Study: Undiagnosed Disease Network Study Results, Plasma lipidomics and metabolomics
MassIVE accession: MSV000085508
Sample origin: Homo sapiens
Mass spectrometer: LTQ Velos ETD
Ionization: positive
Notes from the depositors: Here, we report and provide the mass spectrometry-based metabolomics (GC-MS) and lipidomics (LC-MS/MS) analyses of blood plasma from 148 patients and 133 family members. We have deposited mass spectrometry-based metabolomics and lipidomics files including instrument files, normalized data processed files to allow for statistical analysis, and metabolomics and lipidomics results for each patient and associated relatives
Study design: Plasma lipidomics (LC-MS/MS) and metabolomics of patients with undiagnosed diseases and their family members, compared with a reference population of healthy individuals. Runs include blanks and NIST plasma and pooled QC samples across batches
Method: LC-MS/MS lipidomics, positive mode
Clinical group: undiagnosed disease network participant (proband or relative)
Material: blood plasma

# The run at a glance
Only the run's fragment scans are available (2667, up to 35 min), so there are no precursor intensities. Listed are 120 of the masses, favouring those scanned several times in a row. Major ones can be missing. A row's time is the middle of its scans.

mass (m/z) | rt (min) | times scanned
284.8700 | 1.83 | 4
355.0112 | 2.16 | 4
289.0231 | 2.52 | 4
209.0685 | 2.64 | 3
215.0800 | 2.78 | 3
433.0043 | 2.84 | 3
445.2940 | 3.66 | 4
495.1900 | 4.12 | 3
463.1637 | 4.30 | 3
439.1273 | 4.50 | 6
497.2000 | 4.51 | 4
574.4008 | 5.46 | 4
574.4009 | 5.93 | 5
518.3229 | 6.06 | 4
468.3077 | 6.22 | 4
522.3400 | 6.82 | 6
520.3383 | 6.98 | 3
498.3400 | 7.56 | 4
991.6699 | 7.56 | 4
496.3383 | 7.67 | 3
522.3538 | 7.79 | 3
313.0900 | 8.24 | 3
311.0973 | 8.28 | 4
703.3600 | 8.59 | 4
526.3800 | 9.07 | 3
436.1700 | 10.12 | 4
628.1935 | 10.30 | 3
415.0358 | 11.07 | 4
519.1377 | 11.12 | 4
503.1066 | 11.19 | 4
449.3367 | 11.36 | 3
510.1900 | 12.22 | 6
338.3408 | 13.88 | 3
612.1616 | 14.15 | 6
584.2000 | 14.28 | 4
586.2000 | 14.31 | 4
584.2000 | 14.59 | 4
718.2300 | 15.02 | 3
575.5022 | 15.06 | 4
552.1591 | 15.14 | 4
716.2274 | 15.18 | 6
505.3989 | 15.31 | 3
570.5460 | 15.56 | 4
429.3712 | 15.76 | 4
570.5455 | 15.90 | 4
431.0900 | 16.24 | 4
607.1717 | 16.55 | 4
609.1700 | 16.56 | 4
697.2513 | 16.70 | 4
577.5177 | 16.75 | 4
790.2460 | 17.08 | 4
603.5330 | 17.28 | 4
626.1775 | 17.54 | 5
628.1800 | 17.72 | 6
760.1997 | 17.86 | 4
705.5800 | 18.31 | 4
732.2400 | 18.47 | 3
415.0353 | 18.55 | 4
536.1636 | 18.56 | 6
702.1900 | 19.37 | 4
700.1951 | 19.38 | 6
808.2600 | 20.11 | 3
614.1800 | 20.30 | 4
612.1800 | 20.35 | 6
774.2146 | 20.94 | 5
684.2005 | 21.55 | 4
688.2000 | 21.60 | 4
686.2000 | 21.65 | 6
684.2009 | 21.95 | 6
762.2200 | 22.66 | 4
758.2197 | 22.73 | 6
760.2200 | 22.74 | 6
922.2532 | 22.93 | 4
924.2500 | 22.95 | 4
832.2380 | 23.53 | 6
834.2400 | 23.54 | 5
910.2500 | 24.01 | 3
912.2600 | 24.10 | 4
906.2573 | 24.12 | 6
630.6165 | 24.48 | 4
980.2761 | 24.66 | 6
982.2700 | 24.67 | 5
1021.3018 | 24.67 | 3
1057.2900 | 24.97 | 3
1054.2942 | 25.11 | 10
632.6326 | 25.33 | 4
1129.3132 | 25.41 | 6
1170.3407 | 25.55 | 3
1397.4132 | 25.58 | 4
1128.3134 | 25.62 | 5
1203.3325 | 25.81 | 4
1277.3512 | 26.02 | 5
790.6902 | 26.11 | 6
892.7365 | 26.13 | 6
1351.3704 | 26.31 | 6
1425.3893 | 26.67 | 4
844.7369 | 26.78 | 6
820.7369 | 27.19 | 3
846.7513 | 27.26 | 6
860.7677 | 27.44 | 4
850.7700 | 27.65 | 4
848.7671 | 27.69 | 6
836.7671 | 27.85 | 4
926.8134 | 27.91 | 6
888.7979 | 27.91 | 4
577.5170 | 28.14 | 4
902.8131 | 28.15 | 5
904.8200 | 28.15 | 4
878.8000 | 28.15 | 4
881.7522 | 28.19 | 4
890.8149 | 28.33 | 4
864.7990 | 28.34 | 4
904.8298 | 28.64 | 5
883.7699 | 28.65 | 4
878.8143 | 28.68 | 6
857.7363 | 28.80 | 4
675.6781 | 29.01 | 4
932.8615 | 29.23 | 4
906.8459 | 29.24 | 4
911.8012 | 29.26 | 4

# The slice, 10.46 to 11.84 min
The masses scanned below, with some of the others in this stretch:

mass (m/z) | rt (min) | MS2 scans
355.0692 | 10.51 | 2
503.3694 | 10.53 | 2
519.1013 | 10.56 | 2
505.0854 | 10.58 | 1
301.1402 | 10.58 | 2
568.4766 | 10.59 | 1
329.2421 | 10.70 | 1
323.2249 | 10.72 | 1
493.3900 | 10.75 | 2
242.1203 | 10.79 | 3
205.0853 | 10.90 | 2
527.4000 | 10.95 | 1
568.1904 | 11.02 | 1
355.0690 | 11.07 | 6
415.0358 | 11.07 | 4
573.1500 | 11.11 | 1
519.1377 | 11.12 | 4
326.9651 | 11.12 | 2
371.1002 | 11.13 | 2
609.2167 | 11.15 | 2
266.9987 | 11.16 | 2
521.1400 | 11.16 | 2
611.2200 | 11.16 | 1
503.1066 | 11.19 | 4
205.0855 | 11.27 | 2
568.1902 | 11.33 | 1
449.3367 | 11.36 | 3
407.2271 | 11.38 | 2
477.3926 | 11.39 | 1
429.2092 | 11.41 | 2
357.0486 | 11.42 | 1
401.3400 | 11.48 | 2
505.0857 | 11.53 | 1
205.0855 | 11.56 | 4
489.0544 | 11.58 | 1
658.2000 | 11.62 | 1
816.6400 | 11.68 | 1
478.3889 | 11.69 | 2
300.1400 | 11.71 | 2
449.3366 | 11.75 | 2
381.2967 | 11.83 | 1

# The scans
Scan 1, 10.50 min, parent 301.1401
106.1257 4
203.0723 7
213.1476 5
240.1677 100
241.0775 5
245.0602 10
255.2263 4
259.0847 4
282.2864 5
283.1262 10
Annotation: Composition C16H22NaO4+; not identified further. This ion alone may not settle the call.

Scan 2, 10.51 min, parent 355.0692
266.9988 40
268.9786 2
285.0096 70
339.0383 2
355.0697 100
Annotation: Likely siloxane background ion.

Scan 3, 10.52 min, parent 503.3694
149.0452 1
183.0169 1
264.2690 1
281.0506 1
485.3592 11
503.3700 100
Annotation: Tentative composition C29H52NaO5+.
Fragment ions:
- 149.0452 = C5H9O5+
- 485.3592 = C29H50NaO4+ loss of H2O
- 503.3700 = C29H52NaO5+ precursor

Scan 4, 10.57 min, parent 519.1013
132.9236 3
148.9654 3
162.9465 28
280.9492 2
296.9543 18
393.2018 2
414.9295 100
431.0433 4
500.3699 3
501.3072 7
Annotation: Likely siloxane background ion. A better scan would help confirm this.

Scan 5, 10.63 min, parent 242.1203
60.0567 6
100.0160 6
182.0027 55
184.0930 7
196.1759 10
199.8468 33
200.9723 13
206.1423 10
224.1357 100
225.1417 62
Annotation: Tentative composition C12H20NO2S+. A better scan would help confirm this. Much of the strong signal is not assigned to this ion.

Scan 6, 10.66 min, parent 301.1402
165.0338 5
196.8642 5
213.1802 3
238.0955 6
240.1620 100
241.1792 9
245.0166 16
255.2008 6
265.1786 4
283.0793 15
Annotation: Tentative composition C16H22NaO4+. A better scan would help confirm this.

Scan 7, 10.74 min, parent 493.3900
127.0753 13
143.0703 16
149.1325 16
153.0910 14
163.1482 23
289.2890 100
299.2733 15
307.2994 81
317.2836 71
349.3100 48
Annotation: Tentative composition C30H53O5+.
Fragment ions:
- 127.0753 = C7H11O2+
- 143.0703 = C7H11O3+
- 149.1325 = C11H17+
- 153.0910 = C9H13O2+
- 163.1482 = C12H19+
- 289.2890 = C21H37+
- 299.2733 = C22H35+
- 307.2994 = C21H39O+
- 317.2836 = C22H37O+
- 349.3100 = C23H41O2+

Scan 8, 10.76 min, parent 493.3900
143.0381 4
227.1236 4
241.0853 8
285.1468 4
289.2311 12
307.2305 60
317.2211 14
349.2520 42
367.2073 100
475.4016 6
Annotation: Tentative composition C30H53O5+. A better scan would help confirm this. Much of the strong signal is not assigned to this ion.

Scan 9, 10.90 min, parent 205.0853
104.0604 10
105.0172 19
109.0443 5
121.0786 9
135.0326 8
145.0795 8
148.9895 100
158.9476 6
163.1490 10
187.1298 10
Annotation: Tentative composition C12H13O3+. A better scan would help confirm this. Much of the strong signal is not assigned to this ion.

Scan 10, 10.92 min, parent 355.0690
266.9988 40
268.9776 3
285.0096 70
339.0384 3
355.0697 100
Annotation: Likely siloxane background ion.

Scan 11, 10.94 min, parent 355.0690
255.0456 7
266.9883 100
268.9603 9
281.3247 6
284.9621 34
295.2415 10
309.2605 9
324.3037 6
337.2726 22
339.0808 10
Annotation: Likely siloxane background ion. A better scan would help confirm this.

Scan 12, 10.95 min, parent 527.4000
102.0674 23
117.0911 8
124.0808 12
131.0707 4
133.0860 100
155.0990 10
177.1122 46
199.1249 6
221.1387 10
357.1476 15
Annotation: Fragments with one fitting formula: 133.0860 C6H13O3+, 117.0911 C6H13O2+. Commonly read as 133.0860 (polyethylene glycol unit), though other structures fit. Formula: undetermined. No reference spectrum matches.

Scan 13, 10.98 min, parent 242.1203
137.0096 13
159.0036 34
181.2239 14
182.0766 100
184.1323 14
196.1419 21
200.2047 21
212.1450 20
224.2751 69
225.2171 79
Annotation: Tentative composition C12H20NO2S+. A better scan would help confirm this. Much of the strong signal is not assigned to this ion.

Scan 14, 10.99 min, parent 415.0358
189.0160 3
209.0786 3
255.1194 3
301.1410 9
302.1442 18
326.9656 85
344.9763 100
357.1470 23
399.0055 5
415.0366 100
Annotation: Likely inorganic or metal-containing ion.

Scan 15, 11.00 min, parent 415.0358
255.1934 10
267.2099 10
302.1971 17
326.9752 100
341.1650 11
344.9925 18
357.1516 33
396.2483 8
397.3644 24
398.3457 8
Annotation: Likely inorganic or metal-containing ion. A better scan would help confirm this.

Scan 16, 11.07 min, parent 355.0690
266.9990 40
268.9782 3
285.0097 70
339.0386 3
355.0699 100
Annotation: Likely siloxane background ion.

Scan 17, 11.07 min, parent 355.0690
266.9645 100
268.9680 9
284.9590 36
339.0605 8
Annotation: Likely siloxane background ion. A better scan would help confirm this.

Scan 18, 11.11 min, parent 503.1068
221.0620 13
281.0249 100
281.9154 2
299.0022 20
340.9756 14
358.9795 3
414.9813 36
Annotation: Tentative composition C19H22Cl2N8NaO3+. A better scan would help confirm this.
Fragment ions:
- 281.0249 = C13H11Cl2N2O+

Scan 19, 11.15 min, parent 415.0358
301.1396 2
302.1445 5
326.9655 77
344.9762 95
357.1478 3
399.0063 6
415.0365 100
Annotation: Likely inorganic or metal-containing ion.

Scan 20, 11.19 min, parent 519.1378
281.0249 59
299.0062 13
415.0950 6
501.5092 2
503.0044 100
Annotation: Likely siloxane background ion. A better scan would help confirm this.

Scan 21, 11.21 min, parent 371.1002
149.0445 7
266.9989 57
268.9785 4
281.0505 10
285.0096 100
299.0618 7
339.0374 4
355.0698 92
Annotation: Likely siloxane background ion. A better scan would help confirm this.

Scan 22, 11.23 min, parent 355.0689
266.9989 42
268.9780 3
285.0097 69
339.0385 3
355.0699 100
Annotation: Likely siloxane background ion.

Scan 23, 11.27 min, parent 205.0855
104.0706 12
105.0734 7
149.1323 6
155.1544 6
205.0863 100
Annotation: Tentative composition C12H13O3+. A better scan would help confirm this.

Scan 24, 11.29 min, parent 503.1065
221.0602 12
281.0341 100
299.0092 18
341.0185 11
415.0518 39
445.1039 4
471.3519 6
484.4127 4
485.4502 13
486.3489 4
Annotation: Tentative composition C19H22Cl2N8NaO3+. A better scan would help confirm this.
Fragment ions:
- 299.0092 = C11H9Cl2N4O2+

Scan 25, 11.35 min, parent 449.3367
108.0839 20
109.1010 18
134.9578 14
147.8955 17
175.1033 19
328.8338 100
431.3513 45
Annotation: Tentative composition C26H45N2O4+. A better scan would help confirm this.

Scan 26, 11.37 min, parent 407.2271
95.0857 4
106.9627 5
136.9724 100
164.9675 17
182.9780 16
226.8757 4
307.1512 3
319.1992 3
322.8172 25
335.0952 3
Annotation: C20H39O4S2+; most likely C20H38O4S2 as [M+H]+. No structure assigned.
Fragment ions:
- 95.0857 = C7H11+
- 106.9627 = C2H3OS2+
- 136.9724 = C3H5O2S2+
- 164.9675 = C4H5O3S2+
- 182.9780 = C4H7O4S2+
Ranked candidates for C20H38O4S2 [M+H]+:
- CCCCC(CC)COC(=O)CSSCC(=O)OCC(CC)CCCC: 8%
- CC(C)CCCCCOC(=O)CSSCC(=O)OCCCCCC(C)C: 5%
- CCCCCCCCCCCCCCCCOC(=O)CSSCC(=O)O (in silico): 4%
- CC(C)CCC(C)COC(=O)CSSCC(=O)OCC(C)CCC(C)C: 3%
- CCCCC(CCC)OC(=O)CSSCC(=O)OC(CCC)CCCC: 3%
- none of these: 77%

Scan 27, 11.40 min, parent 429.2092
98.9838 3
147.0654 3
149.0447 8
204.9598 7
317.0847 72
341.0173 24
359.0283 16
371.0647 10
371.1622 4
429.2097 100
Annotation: Appears at about the same time as scan 26, and the two masses fit one molecule, C20H38O4S2, as [M+H]+ there and [M+Na]+ here. That would make the ion C20H38NaO4S2+.
Fragment ions:
- 149.0447 = C6H13S2+
- 204.9598 = C4H6NaO4S2+
- 317.0847 = C12H22NaO4S2+
- 429.2097 = C20H38NaO4S2+ precursor

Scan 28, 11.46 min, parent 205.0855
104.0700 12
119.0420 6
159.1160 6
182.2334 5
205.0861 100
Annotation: Tentative composition C12H13O3+.

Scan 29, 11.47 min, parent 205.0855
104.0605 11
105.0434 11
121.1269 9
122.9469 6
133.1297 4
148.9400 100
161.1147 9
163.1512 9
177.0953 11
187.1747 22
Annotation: Tentative composition C12H13O3+. A better scan would help confirm this. Much of the strong signal is not assigned to this ion.

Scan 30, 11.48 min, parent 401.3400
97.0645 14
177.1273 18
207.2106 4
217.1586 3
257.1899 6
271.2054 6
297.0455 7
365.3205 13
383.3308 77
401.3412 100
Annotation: C27H44O2, [M+H]+: 7-alpha-hydroxy-4-cholesten-3-one or an isomer (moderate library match). CC(C)CCCC(C)C1CCC2C3C(O)CC4=CC(=O)CCC4(C)C3CCC12C. (Lipids and lipid-like molecules > Steroids and steroid derivatives).
Fragment ions:
- 97.0645 = C6H9O+
- 177.1273 = C12H17O+
- 207.2106 = C15H27+
- 217.1586 = C15H21O+
- 257.1899 = C18H25O+
- 271.2054 = C19H27O+
- 365.3205 = C27H41+ loss of 2 H2O
- 383.3308 = C27H43O+ loss of H2O
- 401.3412 = C27H45O2+ precursor

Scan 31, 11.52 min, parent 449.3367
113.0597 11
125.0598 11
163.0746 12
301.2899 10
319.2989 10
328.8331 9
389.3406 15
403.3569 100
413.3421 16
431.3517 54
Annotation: Tentative composition C26H45N2O4+. A better scan would help confirm this. Much of the strong signal is not assigned to this ion.

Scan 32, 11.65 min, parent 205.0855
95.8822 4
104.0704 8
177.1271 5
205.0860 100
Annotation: Tentative composition C12H13O3+.

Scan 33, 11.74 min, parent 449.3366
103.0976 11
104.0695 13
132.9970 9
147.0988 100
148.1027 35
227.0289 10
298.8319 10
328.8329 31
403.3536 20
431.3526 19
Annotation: Tentative composition C26H45N2O4+. A better scan would help confirm this.

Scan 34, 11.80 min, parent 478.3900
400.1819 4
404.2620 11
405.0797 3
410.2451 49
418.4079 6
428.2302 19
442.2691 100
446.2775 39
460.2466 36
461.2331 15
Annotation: Tentative composition C29H52NO4+. A better scan would help confirm this. Much of the strong signal is not assigned to this ion.

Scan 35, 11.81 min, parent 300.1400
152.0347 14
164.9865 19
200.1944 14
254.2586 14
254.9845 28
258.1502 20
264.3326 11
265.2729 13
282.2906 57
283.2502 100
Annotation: Tentative composition C10H18N7O4+. A better scan would help confirm this. Much of the strong signal is not assigned to this ion.

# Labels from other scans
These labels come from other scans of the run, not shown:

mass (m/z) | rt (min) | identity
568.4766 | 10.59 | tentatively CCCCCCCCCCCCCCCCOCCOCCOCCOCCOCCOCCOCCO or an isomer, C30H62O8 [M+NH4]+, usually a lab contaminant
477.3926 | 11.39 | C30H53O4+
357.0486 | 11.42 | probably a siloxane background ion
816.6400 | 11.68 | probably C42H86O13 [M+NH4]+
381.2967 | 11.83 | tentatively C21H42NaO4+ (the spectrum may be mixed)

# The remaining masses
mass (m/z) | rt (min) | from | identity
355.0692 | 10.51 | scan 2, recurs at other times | probably a siloxane background ion (perhaps background, or a peak's tail)
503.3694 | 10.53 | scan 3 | tentatively C29H52NaO5+
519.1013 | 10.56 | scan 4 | probably a siloxane background ion
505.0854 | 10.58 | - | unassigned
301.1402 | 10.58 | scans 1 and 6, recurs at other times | probably C16H22NaO4+ (perhaps background, or a peak's tail)
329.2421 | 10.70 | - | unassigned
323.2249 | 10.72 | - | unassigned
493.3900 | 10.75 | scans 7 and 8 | tentatively C30H53O5+
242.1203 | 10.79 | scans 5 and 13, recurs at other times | tentatively C12H20NO2S+ (the spectrum may be mixed) (perhaps background, or a peak's tail)
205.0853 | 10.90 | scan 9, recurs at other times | tentatively C12H13O3+ (the spectrum may be mixed) (perhaps background, or a peak's tail)
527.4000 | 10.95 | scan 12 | unassigned
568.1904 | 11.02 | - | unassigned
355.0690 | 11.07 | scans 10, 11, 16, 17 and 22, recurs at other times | probably a siloxane background ion (perhaps background, or a peak's tail)
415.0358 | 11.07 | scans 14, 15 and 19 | probably an inorganic or metal-containing ion
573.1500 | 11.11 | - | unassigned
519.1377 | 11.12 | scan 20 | probably a siloxane background ion
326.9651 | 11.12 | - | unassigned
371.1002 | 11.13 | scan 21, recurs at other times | probably a siloxane background ion (perhaps background, or a peak's tail)
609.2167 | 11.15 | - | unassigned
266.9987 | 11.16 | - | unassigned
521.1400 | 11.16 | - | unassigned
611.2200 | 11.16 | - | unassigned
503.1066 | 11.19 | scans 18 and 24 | tentatively C19H22Cl2N8NaO3+
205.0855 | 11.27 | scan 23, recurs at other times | tentatively C12H13O3+ (perhaps background, or a peak's tail)
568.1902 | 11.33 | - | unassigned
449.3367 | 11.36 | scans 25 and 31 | tentatively C26H45N2O4+
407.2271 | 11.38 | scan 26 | probably C20H38O4S2 [M+H]+
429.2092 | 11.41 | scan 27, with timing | probably [M+Na]+ of the molecule that gives 407.2271 (C20H38O4S2)
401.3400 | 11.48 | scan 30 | tentatively 7-alpha-hydroxy-4-cholesten-3-one or an isomer, C27H44O2 [M+H]+
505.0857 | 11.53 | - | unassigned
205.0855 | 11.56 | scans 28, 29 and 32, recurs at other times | tentatively C12H13O3+ (perhaps background, or a peak's tail)
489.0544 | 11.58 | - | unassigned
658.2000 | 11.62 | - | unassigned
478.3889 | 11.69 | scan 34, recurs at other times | tentatively C29H52NO4+ (the spectrum may be mixed) (perhaps background, or a peak's tail)
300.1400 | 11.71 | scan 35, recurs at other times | tentatively C10H18N7O4+ (the spectrum may be mixed) (perhaps background, or a peak's tail)
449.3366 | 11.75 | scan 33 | tentatively C26H45N2O4+

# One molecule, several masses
- At 11.38 min, 2 masses probably come from one molecule, C20H38O4S2: 407.2271 [M+H]+ and 429.2092 [M+Na]+.